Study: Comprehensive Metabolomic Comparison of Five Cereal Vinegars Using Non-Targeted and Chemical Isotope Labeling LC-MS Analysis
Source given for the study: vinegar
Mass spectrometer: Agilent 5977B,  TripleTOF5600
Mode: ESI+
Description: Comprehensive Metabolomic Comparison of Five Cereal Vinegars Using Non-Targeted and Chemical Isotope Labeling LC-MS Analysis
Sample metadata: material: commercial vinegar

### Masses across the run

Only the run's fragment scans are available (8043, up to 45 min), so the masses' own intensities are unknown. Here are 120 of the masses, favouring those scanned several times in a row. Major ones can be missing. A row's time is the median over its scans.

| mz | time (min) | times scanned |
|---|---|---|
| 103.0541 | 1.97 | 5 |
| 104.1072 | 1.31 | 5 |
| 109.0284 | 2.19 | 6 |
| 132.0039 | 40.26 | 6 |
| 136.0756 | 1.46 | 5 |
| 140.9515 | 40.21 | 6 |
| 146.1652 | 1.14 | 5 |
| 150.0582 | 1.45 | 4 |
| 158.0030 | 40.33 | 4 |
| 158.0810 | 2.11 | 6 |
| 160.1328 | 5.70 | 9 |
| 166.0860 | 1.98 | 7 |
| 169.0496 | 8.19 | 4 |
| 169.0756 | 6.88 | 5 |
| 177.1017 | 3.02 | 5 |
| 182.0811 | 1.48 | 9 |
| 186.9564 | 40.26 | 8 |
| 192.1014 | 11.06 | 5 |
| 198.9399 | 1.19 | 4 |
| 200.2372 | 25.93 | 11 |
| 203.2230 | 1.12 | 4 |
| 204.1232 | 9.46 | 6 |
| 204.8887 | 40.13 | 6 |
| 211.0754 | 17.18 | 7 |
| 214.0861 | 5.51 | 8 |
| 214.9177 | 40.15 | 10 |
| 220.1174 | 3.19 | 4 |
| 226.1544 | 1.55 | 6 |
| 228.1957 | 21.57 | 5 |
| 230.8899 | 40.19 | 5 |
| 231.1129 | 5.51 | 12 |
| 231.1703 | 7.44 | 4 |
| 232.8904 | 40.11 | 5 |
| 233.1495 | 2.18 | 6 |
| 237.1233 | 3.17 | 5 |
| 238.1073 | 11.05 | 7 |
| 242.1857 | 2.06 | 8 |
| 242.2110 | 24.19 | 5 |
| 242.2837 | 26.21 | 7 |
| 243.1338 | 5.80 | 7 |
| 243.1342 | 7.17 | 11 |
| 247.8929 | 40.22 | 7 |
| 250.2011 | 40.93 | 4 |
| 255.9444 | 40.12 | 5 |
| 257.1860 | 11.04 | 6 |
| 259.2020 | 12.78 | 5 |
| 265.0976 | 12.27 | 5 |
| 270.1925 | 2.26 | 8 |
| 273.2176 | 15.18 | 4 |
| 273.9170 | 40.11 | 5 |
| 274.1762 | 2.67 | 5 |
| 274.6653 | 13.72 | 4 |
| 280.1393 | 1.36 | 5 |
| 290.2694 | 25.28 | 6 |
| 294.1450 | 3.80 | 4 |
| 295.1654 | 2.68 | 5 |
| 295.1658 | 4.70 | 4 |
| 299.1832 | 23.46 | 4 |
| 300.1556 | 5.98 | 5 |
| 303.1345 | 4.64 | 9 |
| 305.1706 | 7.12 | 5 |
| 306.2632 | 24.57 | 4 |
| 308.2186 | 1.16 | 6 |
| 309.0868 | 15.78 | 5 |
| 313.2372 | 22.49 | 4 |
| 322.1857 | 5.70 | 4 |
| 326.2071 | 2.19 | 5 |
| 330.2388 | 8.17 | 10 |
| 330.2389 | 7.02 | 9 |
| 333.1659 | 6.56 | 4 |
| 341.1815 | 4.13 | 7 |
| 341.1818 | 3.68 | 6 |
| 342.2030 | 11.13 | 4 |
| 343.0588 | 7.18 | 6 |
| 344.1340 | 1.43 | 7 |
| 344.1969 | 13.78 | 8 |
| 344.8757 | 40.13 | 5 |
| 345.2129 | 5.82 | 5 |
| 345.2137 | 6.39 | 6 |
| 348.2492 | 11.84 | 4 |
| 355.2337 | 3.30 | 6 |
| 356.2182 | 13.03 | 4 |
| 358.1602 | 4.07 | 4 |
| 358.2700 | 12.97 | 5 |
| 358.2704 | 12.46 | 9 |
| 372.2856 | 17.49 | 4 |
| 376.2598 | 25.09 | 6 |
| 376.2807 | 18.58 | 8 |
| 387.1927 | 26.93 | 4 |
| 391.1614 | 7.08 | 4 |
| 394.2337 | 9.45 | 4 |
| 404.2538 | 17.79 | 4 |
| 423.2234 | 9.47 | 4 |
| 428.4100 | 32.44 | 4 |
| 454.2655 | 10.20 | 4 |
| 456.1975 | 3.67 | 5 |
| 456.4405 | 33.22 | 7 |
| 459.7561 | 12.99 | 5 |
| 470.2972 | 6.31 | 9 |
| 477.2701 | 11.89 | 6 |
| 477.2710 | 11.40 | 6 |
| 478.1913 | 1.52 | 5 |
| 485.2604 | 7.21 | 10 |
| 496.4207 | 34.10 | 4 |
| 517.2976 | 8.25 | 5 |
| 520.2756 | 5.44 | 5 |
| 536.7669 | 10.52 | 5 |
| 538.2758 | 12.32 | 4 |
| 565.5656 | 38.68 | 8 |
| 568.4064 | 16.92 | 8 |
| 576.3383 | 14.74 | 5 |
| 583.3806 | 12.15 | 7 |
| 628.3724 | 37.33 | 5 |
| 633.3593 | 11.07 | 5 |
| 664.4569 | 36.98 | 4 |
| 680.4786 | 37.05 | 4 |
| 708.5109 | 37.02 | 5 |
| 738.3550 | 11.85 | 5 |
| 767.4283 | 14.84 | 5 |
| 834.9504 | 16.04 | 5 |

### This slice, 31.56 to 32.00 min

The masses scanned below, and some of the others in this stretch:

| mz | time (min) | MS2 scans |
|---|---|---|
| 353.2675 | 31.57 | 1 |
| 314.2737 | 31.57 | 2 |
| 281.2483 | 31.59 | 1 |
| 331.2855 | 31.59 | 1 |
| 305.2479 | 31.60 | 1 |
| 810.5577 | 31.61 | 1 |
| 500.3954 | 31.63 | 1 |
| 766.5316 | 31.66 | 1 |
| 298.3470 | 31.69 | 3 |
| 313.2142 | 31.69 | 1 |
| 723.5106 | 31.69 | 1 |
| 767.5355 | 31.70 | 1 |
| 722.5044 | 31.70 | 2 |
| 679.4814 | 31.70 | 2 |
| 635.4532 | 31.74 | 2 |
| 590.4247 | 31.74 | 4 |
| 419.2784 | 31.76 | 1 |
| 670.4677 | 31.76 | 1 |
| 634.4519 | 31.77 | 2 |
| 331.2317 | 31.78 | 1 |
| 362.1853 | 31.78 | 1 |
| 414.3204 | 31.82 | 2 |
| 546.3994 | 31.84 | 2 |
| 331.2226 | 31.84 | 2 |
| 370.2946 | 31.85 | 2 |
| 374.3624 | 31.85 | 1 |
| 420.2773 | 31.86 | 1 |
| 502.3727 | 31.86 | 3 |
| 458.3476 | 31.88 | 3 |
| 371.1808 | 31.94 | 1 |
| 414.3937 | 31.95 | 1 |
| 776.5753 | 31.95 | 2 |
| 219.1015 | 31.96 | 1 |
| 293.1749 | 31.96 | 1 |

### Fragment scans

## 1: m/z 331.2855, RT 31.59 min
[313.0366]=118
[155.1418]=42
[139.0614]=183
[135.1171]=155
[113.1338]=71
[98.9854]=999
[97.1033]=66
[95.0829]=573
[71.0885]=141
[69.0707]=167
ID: Small ions: 69.0707 C5H9+.

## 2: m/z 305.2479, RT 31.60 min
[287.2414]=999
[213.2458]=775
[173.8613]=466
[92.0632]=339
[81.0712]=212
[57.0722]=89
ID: Ion formula probably C20H33O2+.

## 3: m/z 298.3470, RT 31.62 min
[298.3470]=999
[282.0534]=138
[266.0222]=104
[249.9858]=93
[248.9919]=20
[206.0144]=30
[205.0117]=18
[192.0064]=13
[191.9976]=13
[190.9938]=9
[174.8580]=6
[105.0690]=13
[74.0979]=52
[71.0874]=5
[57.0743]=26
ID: Composition C20H44N+; not identified further. A better scan would help confirm this.

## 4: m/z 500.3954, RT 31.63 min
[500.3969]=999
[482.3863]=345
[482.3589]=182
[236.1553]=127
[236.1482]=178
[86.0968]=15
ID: Ion formula probably C28H54NO6+.
Peaks:
- 86.0968 C5H12N+
- 236.1553 C18H20+•
- 482.3589 C28H50O6+•
- 482.3863 C28H52NO5+ (loss of H2O)
- 500.3969 C28H54NO6+ precursor

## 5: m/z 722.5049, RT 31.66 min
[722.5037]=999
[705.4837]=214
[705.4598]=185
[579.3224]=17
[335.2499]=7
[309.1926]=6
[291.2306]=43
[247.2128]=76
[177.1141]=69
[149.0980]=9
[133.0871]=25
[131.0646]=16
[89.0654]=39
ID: Ion formula probably C37H72NO12+. A better scan would help confirm this.

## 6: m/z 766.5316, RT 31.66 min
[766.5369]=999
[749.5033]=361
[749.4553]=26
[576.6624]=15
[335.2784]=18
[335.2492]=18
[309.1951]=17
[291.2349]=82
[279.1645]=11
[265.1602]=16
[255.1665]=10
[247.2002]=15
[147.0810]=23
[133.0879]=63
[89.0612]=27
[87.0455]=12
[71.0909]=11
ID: Ion formula probably C39H76NO13+. This spectrum alone may not be enough to confirm it.
Chance of each structure for C39H72O13 [M+NH4]+:
- 29% CCCCCCCCCc1ccc(OCCOCCOCCOCCOCCOCCOCCOCCOCCOCCOCCOCCO)cc1
- 71% something else
Peaks:
- 147.0810 C10H11O+
- 265.1602 C19H21O+
- 335.2784 C18H39O5+
- 749.5033 C39H73O13+ (loss of NH3)
- 766.5369 C39H76NO13+ precursor

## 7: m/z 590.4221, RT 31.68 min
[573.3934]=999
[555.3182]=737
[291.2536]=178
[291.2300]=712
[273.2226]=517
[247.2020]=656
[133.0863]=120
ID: Ion formula probably C31H60NO9+. A better scan would help confirm this.

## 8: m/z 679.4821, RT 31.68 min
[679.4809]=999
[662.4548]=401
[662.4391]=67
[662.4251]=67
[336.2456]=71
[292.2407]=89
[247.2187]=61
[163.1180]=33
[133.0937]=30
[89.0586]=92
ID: Ion formula probably C35H68NO11+. The selected precursor is its M+1 isotope peak.

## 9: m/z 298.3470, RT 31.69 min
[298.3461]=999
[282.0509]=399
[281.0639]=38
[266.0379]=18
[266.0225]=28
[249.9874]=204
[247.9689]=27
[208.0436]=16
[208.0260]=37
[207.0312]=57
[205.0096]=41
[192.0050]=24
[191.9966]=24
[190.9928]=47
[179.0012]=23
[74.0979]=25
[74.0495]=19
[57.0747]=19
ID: Ion formula probably C20H44N+.

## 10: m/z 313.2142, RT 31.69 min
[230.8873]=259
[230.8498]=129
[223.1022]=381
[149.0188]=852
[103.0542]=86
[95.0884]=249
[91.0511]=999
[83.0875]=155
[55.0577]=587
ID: Ion formula probably C19H30NaO2+.

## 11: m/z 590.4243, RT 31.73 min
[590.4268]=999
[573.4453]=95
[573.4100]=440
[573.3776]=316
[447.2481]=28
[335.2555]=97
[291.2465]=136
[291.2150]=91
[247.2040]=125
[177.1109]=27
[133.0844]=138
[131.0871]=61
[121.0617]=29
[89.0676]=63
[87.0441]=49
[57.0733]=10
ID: Composition C31H60NO9+; not identified further. A better scan would help confirm this.

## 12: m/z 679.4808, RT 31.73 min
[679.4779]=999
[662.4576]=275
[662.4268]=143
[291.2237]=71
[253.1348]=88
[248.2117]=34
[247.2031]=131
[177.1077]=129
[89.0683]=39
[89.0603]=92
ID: Ion formula probably C35H68NO11+. The selected precursor is its M+1 isotope peak.

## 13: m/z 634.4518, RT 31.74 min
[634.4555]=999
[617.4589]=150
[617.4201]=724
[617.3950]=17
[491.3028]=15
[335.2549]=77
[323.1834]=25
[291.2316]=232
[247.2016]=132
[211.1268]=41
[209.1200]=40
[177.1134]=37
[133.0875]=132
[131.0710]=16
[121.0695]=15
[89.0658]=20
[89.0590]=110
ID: Composition C33H64NO10+; not identified further. A better scan would help confirm this.

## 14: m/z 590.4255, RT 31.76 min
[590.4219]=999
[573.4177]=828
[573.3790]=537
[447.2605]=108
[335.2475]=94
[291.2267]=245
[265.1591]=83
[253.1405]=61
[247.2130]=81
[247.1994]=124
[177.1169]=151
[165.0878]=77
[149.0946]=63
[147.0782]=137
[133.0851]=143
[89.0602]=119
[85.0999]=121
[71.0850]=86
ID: Small ions: 89.0602 C4H9O2+, 71.0850 C5H11+.

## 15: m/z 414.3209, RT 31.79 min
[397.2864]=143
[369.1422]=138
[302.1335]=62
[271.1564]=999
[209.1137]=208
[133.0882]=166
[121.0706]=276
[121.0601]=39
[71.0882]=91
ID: Ion formula probably C23H44NO5+.

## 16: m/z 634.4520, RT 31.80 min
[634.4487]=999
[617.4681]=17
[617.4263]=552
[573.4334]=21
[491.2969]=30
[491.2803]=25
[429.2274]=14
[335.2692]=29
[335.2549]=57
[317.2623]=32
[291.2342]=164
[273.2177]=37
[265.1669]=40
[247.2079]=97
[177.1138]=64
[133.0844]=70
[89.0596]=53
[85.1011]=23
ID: Precursor loses NH3 to 617.4263. Small ions: 89.0596 C4H9O2+.

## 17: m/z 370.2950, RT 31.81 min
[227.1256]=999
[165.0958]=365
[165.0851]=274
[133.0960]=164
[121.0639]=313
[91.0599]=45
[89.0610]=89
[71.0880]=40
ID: Composition C21H40NO4+; not identified further. A better scan would help confirm this.

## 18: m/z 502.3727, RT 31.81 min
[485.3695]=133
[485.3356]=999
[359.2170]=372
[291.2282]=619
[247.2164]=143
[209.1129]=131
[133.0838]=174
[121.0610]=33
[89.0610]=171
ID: Ion formula probably C27H52NO7+.

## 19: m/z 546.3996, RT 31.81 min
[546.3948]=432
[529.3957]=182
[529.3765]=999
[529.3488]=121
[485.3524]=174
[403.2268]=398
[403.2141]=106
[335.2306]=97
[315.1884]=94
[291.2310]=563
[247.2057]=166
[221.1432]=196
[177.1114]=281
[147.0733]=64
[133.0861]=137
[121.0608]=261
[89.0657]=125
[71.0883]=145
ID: [M+NH4]+ of C29H52O8; a weak lead is CCCCCCCCCc1ccc(OCCOCCOCCOCCOCCOCCOCCO)cc1 or something close to it. A better scan would help confirm this.
Chance of each structure for C29H52O8 [M+NH4]+:
- 31% CCCCCCCCCc1ccc(OCCOCCOCCOCCOCCOCCOCCO)cc1
- 14% CCCCCCC(C)(C)c1ccc(OCCOCCOCCOCCOCCOCCOCCO)cc1
- 3% CCC(C)CCC(CC)c1ccc(OCCOCCOCCOCCOCCOCCOCCO)cc1
- 52% something else
Peaks:
- 247.2057 C17H27O+
- 291.2310 C19H31O2+
- 529.3765 C29H53O8+ (loss of NH3)
- 546.3948 C29H56NO8+ precursor

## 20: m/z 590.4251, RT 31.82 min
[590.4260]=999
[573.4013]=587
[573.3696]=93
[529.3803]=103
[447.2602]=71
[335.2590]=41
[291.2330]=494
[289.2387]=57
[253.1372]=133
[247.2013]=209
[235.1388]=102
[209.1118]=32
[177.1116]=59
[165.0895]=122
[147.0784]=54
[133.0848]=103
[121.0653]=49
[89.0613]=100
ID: Precursor loses NH3 to 573.4013. Small ions: 121.0653 C8H9O+.

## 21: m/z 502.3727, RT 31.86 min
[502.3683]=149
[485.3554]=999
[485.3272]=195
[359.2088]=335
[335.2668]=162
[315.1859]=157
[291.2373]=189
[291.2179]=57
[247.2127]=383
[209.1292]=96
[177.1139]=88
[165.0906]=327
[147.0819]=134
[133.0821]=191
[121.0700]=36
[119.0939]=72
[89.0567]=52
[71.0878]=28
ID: Composition C27H52NO7+; not identified further. A better scan would help confirm this.

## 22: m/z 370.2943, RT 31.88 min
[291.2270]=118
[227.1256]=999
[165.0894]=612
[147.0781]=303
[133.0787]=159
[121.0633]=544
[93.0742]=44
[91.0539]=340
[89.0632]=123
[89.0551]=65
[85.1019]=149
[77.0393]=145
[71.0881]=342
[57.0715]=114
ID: Composition C21H40NO4+; not identified further. A better scan would help confirm this.

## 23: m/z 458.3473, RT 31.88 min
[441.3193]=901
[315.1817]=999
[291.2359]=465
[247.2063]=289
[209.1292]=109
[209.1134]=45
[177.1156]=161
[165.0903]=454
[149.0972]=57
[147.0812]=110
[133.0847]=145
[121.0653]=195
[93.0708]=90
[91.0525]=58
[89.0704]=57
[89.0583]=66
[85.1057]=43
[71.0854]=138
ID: Ion formula probably C25H48NO6+. This spectrum alone may not be enough to confirm it.

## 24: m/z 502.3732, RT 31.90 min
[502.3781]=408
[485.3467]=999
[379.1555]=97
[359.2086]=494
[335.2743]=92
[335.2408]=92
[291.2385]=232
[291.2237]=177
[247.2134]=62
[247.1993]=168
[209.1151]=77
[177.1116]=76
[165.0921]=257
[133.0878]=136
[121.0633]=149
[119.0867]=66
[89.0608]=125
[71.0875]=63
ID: [M+NH4]+ of C27H48O7; a weak lead is CCCCCCC(C)(C)c1ccc(OCCOCCOCCOCCOCCOCCO)cc1 or something close to it. A better scan would help confirm this.
Chance of each structure for C27H48O7 [M+NH4]+:
- 21% CCCCCCC(C)(C)c1ccc(OCCOCCOCCOCCOCCOCCO)cc1
- 17% CCCCCCCCCc1ccc(OCCOCCOCCOCCOCCOCCO)cc1
- 62% something else
Peaks:
- 119.0867 C9H11+
- 165.0921 C10H13O2+
- 359.2086 C18H31O7+
- 485.3467 C27H49O7+ (loss of NH3)
- 502.3781 C27H52NO7+ precursor

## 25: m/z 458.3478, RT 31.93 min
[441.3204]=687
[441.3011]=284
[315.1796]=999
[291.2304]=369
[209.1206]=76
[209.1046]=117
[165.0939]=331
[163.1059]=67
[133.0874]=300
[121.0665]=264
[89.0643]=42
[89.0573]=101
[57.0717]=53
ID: Ion formula probably C25H48NO6+. This spectrum alone may not be enough to confirm it.
Chance of each structure for C25H44O6 [M+NH4]+:
- 15% CCCCCCCCCc1ccc(OCCOCCOCCOCCOCCO)cc1
- 85% something else
Peaks:
- 209.1046 C11H15NO3+•
- 315.1796 C16H27O6+
- 441.3204 C25H45O6+ (loss of NH3)

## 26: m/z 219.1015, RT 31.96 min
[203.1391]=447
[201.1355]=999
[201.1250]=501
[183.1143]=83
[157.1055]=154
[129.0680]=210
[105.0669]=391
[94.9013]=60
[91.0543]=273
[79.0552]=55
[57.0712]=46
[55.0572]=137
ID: Ion formula probably C13H15O3+. This spectrum alone may not be enough to confirm it.

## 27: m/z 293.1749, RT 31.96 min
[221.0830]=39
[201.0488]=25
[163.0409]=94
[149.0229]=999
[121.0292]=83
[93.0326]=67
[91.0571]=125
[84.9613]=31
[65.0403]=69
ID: Likely formula C17H24O4 ([M+H]+, ion C17H25O4+). Class: Benzene and substituted derivatives. A better scan would help confirm this.
Chance of each structure for C17H24O4 [M+H]+:
- 8% 2-nonoxycarbonylbenzoic acid, CCCCCCCCCOC(=O)c1ccccc1C(=O)O
- 8% monoisononyl phthalate, CC(C)CCCCCCOC(=O)c1ccccc1C(=O)O
- 84% something else
Peaks:
- 121.0292 C7H5O2+
- 149.0229 C8H5O3+

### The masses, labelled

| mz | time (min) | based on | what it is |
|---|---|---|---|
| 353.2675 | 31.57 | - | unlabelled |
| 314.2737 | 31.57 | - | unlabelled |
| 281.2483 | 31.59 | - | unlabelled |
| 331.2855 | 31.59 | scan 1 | unlabelled |
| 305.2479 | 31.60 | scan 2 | tentatively C20H33O2+ |
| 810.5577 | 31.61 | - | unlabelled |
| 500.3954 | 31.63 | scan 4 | tentatively C28H54NO6+ |
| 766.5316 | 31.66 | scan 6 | tentatively C39H76NO13+ |
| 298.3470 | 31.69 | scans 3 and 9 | probably C20H44N+ |
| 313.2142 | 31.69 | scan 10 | tentatively C19H30NaO2+ |
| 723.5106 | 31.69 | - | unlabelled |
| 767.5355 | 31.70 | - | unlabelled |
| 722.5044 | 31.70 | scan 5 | tentatively C37H72NO12+ |
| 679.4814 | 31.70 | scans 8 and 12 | perhaps an isotope peak of C35H68NO11+ |
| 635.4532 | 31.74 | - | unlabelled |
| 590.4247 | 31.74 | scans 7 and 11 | tentatively C31H60NO9+, in a PEG-type series, so probably a contaminant |
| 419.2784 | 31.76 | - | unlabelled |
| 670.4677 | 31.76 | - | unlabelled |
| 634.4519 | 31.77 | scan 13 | probably C33H64NO10+, in a PEG-type series, so probably a contaminant |
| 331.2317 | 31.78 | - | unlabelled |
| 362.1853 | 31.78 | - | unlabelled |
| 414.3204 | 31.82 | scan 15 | tentatively C23H44NO5+, in a PEG-type series, so probably a contaminant |
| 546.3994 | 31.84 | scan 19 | tentatively CCCCCCCCCc1ccc(OCCOCCOCCOCCOCCOCCOCCO)cc1 or an isomer, C29H52O8 [M+NH4]+, usually a lab contaminant |
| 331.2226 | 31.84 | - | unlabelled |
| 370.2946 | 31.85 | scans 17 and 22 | probably C21H40NO4+, in a PEG-type series, so probably a contaminant |
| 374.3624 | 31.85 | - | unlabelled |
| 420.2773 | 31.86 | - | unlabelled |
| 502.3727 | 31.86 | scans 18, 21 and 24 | tentatively CCCCCCC(C)(C)c1ccc(OCCOCCOCCOCCOCCOCCO)cc1 or an isomer, C27H48O7 [M+NH4]+, usually a lab contaminant |
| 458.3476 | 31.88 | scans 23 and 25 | tentatively C25H48NO6+, in a PEG-type series, so probably a contaminant |
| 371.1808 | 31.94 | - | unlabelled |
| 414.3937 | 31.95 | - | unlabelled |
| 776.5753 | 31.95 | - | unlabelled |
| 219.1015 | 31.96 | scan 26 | tentatively C13H15O3+ |
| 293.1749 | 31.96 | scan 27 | probably C17H24O4 [M+H]+ |